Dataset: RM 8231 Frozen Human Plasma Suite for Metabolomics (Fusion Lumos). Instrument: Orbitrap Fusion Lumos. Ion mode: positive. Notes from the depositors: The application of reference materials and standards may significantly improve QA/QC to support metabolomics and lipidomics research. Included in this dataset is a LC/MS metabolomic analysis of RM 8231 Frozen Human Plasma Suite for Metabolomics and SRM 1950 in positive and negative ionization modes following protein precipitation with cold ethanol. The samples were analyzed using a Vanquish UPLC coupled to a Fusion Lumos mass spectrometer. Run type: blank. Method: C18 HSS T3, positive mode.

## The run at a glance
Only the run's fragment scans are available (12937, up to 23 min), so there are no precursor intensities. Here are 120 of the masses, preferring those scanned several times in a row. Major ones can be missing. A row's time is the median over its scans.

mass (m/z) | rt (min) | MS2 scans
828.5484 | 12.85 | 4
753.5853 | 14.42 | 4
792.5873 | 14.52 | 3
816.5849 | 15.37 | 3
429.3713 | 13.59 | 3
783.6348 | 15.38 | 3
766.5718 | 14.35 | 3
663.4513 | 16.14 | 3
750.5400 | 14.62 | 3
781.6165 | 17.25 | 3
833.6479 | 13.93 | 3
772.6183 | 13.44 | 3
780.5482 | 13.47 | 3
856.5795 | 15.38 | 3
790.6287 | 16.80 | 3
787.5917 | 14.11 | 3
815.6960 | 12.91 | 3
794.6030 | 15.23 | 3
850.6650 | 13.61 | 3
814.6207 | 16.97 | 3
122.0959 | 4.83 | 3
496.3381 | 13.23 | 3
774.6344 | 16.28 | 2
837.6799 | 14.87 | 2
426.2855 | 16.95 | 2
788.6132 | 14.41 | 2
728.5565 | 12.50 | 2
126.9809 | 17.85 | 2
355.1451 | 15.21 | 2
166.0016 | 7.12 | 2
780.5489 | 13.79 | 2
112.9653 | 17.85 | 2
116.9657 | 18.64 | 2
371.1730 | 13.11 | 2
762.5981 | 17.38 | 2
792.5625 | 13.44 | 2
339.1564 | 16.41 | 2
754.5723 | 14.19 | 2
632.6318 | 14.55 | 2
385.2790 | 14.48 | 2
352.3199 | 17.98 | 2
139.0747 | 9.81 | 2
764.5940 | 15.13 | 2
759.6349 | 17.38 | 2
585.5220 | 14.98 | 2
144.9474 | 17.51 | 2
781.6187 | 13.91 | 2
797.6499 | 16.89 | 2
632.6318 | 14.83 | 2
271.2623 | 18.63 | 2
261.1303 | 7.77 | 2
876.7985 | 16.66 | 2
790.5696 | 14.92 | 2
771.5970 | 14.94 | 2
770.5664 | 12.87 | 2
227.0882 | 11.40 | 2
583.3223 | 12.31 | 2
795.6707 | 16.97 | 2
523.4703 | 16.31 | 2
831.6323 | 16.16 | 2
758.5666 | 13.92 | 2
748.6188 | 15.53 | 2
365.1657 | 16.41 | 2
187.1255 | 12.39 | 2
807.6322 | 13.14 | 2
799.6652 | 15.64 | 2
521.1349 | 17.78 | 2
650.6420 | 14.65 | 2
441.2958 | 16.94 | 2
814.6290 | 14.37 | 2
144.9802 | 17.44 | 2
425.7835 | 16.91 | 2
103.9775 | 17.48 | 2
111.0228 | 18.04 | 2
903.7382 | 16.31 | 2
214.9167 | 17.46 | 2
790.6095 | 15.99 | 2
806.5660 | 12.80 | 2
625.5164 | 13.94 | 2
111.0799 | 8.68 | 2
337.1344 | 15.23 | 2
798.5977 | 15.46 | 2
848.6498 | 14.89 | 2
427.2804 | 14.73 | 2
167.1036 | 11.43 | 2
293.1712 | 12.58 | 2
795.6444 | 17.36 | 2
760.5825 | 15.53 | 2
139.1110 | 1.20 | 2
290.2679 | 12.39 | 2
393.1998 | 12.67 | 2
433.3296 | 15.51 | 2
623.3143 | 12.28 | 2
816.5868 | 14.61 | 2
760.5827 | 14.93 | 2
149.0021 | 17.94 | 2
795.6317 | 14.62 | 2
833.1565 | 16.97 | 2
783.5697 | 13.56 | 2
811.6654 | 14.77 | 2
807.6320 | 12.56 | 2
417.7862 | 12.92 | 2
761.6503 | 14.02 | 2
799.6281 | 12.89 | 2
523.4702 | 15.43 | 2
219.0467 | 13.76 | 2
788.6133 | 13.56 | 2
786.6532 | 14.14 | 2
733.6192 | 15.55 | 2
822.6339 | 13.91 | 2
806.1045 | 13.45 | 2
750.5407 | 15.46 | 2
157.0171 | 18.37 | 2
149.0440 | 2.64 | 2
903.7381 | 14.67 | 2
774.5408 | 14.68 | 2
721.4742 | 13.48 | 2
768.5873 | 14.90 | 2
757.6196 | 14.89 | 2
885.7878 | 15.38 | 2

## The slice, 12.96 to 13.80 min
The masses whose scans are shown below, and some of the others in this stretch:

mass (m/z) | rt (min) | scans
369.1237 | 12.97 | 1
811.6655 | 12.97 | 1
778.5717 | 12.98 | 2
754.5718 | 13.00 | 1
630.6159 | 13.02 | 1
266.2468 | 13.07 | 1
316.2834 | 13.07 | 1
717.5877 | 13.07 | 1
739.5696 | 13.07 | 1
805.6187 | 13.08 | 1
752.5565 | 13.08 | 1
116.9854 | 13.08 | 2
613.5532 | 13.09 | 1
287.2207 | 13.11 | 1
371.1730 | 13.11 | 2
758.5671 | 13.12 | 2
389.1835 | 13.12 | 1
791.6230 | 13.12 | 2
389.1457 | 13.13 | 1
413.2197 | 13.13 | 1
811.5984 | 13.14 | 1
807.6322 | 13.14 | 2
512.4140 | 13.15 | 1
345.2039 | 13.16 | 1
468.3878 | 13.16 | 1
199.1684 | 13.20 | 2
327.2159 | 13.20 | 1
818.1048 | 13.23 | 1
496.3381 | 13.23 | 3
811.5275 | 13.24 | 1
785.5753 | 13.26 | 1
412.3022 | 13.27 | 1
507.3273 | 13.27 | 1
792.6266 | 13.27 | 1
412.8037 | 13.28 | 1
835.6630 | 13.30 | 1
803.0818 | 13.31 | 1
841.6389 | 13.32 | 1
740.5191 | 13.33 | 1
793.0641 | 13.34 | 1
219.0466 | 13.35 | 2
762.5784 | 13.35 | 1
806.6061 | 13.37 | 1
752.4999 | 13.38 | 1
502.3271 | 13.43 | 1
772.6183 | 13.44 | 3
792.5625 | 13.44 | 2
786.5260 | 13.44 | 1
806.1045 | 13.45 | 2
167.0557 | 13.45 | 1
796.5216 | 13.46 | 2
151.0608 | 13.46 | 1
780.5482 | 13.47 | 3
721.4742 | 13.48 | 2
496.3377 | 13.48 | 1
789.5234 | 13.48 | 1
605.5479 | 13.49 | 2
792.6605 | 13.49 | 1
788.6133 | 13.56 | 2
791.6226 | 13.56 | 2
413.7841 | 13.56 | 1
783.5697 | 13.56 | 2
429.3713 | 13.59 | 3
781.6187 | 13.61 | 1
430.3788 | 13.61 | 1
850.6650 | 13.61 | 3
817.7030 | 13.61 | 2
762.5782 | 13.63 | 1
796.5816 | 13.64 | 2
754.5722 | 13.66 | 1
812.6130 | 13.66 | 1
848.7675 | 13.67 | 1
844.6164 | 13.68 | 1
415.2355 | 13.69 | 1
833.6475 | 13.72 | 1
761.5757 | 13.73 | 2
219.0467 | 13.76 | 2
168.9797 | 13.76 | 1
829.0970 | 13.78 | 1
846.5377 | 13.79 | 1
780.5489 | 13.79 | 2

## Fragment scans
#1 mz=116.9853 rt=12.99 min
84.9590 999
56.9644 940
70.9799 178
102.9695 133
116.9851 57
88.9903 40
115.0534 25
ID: Reads as inorganic or metal-containing ion. Estimated probability 0.80.

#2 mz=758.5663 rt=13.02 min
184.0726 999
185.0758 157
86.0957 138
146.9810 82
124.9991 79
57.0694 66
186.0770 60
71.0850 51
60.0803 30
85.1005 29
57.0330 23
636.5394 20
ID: Tentatively the lipid PC 34:2 (C42H80NO8P, [M+H]+). Estimated probability 0.52.
Annotated peaks: m/z 57.0694 C4H9+; m/z 71.0850 C5H11+; m/z 86.0957 C5H12N+; m/z 124.9991 C2H6O4P+; m/z 184.0726 C5H15NO4P+

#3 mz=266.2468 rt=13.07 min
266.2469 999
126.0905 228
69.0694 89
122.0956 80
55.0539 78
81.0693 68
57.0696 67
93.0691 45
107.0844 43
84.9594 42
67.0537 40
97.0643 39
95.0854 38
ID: Composition C17H32NO+; not identified further. Estimated probability 0.99.
Annotated peaks: m/z 55.0539 C4H7+; m/z 57.0696 C4H9+; m/z 67.0537 C5H7+; m/z 69.0694 C5H9+; m/z 81.0693 C6H9+; m/z 93.0691 C7H9+; m/z 95.0854 C7H11+; m/z 97.0643 C6H9O+; m/z 107.0844 C8H11+; m/z 122.0956 C8H12N+; m/z 126.0905 C7H12NO+; m/z 266.2469 precursor

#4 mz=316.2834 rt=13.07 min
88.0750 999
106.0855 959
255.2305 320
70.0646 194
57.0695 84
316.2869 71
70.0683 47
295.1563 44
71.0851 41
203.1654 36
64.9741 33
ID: Likely formula C18H37NO3 ([M+H]+, ion C18H38NO3+). Estimated probability 0.99. Likely class: Fatty Acyls.
Annotated peaks: m/z 57.0695 C4H9+; m/z 70.0646 C4H8N+; m/z 71.0851 C5H11+; m/z 88.0750 C4H10NO+; m/z 106.0855 C4H12NO2+; m/z 255.2305 C16H31O2+ (C2H7NO lost)

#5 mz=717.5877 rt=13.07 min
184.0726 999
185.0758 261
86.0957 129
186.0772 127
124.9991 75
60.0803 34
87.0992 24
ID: Level 3: SM 35:1;O2 | C40H81N2O6P | [M+H]+. Only the total of carbons and double bonds is known.
Annotated peaks: m/z 86.0957 C5H12N+; m/z 124.9991 C2H6O4P+; m/z 184.0726 C5H15NO4P+

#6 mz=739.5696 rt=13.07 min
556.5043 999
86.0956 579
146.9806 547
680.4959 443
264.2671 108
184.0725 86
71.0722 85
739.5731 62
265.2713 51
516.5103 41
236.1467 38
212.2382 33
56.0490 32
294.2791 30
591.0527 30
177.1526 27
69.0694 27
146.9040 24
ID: Comes out with scan 5, and together they fit one molecule, C40H81N2O6P, as [M+H]+ there and [M+Na]+ here. The ion is then C40H81N2NaO6P+.
Annotated peaks: m/z 86.0956 C5H12N+; m/z 146.9806 C2H5NaO4P+; m/z 264.2671 C18H34N+; m/z 516.5103 C35H66NO+; m/z 556.5043 C37H66NO2+; m/z 680.4959 C37H72NNaO6P+ (C3H9N lost); m/z 739.5731 precursor

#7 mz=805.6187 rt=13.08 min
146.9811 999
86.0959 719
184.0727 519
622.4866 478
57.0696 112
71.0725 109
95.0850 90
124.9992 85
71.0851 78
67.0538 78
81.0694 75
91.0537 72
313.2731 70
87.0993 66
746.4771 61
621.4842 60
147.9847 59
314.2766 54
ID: Low-mass fragments fit 95.0850 C7H11+, 91.0537 C7H7+, 86.0959 C5H12N+, 81.0694 C6H9+, 71.0851 C5H11+, 67.0538 C5H7+, 57.0696 C4H9+.

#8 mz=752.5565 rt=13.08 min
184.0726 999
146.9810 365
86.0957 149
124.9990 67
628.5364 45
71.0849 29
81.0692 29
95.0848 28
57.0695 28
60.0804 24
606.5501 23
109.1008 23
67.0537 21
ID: Tentative composition C43H79NO7P+. Another ion of the same compound would help confirm this. Estimated probability 0.62.
Annotated peaks: m/z 86.0957 C5H12N+; m/z 124.9990 C2H6O4P+; m/z 184.0726 C5H15NO4P+; m/z 628.5364 C37H75NO4P+

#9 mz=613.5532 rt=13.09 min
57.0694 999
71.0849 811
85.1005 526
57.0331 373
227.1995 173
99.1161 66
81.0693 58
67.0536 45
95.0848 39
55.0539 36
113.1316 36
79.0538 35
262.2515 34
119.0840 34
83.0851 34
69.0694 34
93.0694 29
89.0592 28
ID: Formula candidates: C41H73O3+, score 0.87. Top candidate: [M+H]+ of C41H72O3. Under C41H73O3+: assigned product ions: 227.1995 C14H27O2+, 99.1161 C7H15+, 85.1005 C6H13+, 81.0693 C6H9+, 71.0849 C5H11+, 67.0536 C5H7+, 57.0694 C4H9+, 57.0331 C3H5O+.

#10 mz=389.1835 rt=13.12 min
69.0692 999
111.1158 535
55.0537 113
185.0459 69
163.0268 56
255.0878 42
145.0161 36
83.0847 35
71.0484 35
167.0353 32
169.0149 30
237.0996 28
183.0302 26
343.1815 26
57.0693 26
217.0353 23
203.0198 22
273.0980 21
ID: Low-mass fragments fit 111.1158 C8H15+, 69.0692 C5H9+, 55.0537 C4H7+.

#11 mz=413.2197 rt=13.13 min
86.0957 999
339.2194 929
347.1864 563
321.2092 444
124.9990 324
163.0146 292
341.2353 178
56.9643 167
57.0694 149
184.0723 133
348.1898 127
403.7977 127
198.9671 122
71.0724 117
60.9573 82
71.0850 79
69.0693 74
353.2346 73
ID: Precursor loses C2H2O3 to 339.2194. Low-mass fragments fit 86.0957 C5H12N+, 71.0850 C5H11+, 69.0693 C5H9+, 57.0694 C4H9+.

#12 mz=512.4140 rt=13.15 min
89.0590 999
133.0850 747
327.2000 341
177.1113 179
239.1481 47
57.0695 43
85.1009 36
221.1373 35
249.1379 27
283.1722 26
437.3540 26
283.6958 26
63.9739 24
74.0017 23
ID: Likely formula C26H54O8 ([M+NH4]+, ion C26H58NO8+). Estimated probability 0.96. Likely class: Organooxygen compounds.
Annotated peaks: m/z 57.0695 C4H9+; m/z 89.0590 C4H9O2+; m/z 133.0850 C6H13O3+; m/z 177.1113 C8H17O4+; m/z 239.1481 C10H23O6+; m/z 327.2000 C14H31O8+

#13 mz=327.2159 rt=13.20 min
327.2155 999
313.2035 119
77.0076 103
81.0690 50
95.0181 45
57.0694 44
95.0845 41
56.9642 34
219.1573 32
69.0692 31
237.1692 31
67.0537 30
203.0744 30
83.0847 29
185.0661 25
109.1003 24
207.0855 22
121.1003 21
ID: Low-mass fragments fit 121.1003 C9H13+, 109.1003 C8H13+, 95.0845 C7H11+, 83.0847 C6H11+, 81.0690 C6H9+, 69.0692 C5H9+, 67.0537 C5H7+, 57.0694 C4H9+.

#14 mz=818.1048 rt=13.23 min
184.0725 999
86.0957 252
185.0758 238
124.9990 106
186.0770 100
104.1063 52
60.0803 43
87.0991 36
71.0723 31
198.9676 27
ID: Low-mass fragments fit 104.1063 C5H14NO+, 86.0957 C5H12N+.

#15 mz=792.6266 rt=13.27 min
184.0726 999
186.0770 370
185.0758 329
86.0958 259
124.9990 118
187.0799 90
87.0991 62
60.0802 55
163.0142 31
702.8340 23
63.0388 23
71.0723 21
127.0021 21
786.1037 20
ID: Low-mass fragments fit 86.0958 C5H12N+, 60.0802 C3H10N+.

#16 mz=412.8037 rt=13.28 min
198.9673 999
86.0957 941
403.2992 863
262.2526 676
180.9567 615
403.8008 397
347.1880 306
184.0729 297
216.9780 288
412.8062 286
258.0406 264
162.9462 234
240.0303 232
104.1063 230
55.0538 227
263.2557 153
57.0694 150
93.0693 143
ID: Low-mass fragments fit 104.1063 C5H14NO+, 93.0693 C7H9+, 86.0957 C5H12N+, 57.0694 C4H9+, 55.0538 C4H7+.

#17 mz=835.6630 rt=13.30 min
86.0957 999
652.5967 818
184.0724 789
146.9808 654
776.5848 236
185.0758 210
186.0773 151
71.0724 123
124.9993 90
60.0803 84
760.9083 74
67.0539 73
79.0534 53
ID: Likely formula C47H93N2O6P ([M+Na]+, ion C47H93N2NaO6P+). Estimated probability 0.90.
Annotated peaks: m/z 60.0803 C3H10N+; m/z 67.0539 C5H7+; m/z 79.0534 C6H7+; m/z 86.0957 C5H12N+; m/z 146.9808 C2H5NaO4P+; m/z 776.5848 C44H84NNaO6P+ (C3H9N lost)

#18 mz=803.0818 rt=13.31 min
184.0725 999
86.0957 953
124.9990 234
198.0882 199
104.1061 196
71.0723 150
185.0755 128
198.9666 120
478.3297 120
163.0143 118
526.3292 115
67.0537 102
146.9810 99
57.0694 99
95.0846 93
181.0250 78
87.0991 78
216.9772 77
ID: Low-mass fragments fit 104.1061 C5H14NO+, 95.0846 C7H11+, 86.0957 C5H12N+, 67.0537 C5H7+, 57.0694 C4H9+.

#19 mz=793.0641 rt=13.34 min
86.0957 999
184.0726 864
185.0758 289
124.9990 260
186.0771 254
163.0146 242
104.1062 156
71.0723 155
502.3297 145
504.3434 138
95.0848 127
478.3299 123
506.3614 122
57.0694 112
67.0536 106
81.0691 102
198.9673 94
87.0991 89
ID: Low-mass fragments fit 104.1062 C5H14NO+, 95.0848 C7H11+, 86.0957 C5H12N+, 81.0691 C6H9+, 67.0536 C5H7+, 57.0694 C4H9+.

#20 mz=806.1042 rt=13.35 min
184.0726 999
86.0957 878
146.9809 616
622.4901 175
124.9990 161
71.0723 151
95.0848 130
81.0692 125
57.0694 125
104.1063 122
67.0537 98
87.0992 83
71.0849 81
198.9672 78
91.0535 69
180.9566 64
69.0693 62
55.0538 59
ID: Low-mass fragments fit 104.1063 C5H14NO+, 95.0848 C7H11+, 91.0535 C7H7+, 86.0957 C5H12N+, 81.0692 C6H9+, 71.0849 C5H11+, 69.0693 C5H9+, 67.0537 C5H7+, 57.0694 C4H9+, 55.0538 C4H7+.

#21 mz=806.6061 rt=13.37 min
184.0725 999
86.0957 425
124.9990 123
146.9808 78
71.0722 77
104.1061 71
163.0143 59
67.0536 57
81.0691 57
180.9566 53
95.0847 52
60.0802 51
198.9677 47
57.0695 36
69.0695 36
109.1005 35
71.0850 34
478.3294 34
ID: Low-mass fragments fit 104.1061 C5H14NO+, 95.0847 C7H11+, 86.0957 C5H12N+, 81.0691 C6H9+, 67.0536 C5H7+, 60.0802 C3H10N+.

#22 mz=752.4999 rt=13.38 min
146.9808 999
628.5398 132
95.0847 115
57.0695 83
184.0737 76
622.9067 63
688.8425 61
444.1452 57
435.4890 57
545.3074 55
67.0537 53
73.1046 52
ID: Low-mass fragments fit 95.0847 C7H11+, 67.0537 C5H7+, 57.0695 C4H9+.

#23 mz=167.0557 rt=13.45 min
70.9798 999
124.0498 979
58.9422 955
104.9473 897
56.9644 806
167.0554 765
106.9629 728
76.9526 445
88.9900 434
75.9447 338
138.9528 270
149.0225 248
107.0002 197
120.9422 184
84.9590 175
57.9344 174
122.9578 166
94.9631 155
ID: Likely formula C6H6N4O2 ([M+H]+, ion C6H7N4O2+). Some main peaks are unassigned, so the spectrum may be mixed.

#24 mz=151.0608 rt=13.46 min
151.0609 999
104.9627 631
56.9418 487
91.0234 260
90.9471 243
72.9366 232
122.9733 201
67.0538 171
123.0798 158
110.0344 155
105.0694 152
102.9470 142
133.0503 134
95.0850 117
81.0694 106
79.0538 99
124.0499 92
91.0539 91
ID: Tentative composition C6H7N4O+. The call may need more than this one scan. Some main peaks are unassigned, so the spectrum may be mixed.

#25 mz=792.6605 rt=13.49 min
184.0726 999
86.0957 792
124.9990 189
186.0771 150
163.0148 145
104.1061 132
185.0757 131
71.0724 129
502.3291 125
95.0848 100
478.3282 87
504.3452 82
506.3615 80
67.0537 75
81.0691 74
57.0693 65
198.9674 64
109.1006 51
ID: Low-mass fragments fit 109.1006 C8H13+, 104.1061 C5H14NO+, 95.0848 C7H11+, 86.0957 C5H12N+, 81.0691 C6H9+, 67.0537 C5H7+, 57.0693 C4H9+.

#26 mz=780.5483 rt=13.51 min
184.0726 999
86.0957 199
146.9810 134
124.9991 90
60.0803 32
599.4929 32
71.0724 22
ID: Composition C44H79NO8P+; not identified further. Estimated probability 1.00. Likely class: Glycerophospholipids.
Annotated peaks: m/z 86.0957 C5H12N+; m/z 124.9991 C2H6O4P+; m/z 184.0726 C5H15NO4P+

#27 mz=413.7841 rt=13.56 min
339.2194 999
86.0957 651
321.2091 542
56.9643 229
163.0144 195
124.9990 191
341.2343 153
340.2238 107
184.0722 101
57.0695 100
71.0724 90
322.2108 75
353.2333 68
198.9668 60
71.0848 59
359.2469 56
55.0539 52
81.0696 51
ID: Low-mass fragments fit 86.0957 C5H12N+, 81.0696 C6H9+, 71.0848 C5H11+, 57.0695 C4H9+, 55.0539 C4H7+.

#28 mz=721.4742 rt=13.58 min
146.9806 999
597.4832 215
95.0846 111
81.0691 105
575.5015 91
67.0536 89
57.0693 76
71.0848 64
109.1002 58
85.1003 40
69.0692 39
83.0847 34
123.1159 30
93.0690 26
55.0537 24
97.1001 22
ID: Tentative composition C39H71NaO8P+. Another ion of the same compound would help confirm this. Estimated probability 0.54.
Annotated peaks: m/z 57.0693 C4H9+; m/z 67.0536 C5H7+; m/z 71.0848 C5H11+; m/z 81.0691 C6H9+; m/z 95.0846 C7H11+; m/z 109.1002 C8H13+; m/z 146.9806 C2H5NaO4P+

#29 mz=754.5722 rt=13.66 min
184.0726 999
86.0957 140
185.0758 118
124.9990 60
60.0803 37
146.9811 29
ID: Tentative composition C43H81NO7P+. Estimated probability 0.66.
Annotated peaks: m/z 86.0957 C5H12N+; m/z 124.9990 C2H6O4P+; m/z 184.0726 C5H15NO4P+

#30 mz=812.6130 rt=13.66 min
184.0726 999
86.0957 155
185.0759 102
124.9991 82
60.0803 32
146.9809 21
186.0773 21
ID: Lipid PC 38:3 (C46H86NO8P, [M+H]+); chains and positions are not fixed. Estimated probability 0.98.
Annotated peaks: m/z 86.0957 C5H12N+; m/z 124.9991 C2H6O4P+; m/z 184.0726 C5H15NO4P+

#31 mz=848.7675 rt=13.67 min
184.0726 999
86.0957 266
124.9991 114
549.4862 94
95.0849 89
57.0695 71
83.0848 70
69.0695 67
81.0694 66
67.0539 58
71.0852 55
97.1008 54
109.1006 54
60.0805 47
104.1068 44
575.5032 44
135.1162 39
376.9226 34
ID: Low-mass fragments fit 109.1006 C8H13+, 97.1008 C7H13+, 95.0849 C7H11+, 86.0957 C5H12N+, 83.0848 C6H11+, 81.0694 C6H9+, 71.0852 C5H11+, 69.0695 C5H9+, 67.0539 C5H7+, 57.0695 C4H9+.

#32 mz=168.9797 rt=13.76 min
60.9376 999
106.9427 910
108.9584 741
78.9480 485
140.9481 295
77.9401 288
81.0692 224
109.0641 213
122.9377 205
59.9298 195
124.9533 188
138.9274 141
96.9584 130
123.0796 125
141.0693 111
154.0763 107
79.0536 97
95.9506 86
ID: Reads as inorganic or metal-containing ion. Estimated probability 0.80.

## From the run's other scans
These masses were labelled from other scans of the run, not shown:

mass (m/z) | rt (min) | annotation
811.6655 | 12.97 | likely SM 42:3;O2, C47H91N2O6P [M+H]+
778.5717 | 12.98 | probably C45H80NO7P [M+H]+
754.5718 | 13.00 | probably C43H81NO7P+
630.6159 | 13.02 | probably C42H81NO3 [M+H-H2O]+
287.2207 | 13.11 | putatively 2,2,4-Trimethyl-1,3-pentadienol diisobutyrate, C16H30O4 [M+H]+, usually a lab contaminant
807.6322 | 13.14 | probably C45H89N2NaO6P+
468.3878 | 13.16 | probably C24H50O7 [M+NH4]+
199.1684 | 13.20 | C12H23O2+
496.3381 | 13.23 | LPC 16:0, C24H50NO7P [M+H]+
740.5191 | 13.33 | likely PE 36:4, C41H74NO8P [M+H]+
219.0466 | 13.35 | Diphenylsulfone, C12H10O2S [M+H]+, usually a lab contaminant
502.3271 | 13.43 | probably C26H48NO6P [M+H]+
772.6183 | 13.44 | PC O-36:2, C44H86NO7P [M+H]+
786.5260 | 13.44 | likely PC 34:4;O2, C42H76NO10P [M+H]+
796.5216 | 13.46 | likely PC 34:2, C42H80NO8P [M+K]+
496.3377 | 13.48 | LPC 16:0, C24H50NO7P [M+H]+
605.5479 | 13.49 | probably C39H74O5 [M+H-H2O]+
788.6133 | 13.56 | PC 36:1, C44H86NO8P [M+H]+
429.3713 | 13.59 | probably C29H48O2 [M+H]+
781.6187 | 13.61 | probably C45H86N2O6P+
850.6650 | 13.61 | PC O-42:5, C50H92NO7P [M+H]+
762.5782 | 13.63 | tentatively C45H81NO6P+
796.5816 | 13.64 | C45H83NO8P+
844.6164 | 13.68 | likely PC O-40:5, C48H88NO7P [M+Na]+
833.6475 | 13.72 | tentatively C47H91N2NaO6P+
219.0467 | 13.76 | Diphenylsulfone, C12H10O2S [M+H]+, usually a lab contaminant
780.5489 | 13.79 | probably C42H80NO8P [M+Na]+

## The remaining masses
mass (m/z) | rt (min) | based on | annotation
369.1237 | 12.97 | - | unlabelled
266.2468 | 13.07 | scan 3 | C17H32NO+
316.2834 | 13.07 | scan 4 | probably C18H37NO3 [M+H]+
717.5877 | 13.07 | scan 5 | SM 35:1;O2, C40H81N2O6P [M+H]+
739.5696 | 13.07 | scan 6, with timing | probably [M+Na]+ of the molecule that gives 717.5877 (SM 35:1;O2)
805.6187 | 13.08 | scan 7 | unlabelled
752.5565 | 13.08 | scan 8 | tentatively C43H79NO7P+
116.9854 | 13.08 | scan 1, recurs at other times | probably an inorganic or metal-containing ion (perhaps background, or a peak's tail)
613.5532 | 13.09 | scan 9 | unlabelled
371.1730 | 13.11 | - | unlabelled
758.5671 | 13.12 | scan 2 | tentatively PC 34:2, C42H80NO8P [M+H]+
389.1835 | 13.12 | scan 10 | unlabelled
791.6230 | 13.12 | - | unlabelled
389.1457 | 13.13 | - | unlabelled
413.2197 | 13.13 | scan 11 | unlabelled
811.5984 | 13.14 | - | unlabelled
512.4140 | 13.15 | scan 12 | probably C26H54O8 [M+NH4]+
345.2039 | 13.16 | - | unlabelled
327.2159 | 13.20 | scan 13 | unlabelled
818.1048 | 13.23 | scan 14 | unlabelled
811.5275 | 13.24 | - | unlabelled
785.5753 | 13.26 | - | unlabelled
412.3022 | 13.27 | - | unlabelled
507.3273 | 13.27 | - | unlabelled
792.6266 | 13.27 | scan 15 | unlabelled
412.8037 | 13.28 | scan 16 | unlabelled
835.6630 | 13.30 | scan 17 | probably C47H93N2O6P [M+Na]+
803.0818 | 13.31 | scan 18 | unlabelled
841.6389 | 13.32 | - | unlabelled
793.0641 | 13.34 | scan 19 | unlabelled
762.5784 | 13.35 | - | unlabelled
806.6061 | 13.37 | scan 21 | unlabelled
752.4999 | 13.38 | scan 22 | unlabelled
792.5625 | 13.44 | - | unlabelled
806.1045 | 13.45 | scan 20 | unlabelled
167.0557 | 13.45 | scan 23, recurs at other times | probably C6H6N4O2 [M+H]+ (the spectrum may be mixed) (perhaps background, or a peak's tail)
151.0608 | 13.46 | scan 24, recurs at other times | tentatively C6H7N4O+ (the spectrum may be mixed) (perhaps background, or a peak's tail)
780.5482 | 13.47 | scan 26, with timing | C44H79NO8P+, though it may just be [M+Na]+ of the molecule that gives 796.5216 (likely PC 34:2)
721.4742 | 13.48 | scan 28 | tentatively C39H71NaO8P+
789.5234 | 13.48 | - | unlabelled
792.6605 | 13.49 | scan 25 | unlabelled
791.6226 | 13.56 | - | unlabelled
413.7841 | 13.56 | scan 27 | unlabelled
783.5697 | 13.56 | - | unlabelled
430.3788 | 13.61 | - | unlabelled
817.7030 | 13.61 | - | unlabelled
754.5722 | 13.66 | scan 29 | tentatively C43H81NO7P+
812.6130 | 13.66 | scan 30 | PC 38:3, C46H86NO8P [M+H]+
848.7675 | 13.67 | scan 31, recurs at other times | unlabelled (perhaps background, or a peak's tail)
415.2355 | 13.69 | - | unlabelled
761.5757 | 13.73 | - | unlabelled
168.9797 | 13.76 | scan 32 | probably an inorganic or metal-containing ion
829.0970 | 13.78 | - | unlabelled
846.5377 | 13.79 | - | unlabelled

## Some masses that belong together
- At 13.07 min, 2 masses probably come from one molecule, SM 35:1;O2 (C40H81N2O6P): 717.5877 [M+H]+ and 739.5696 [M+Na]+.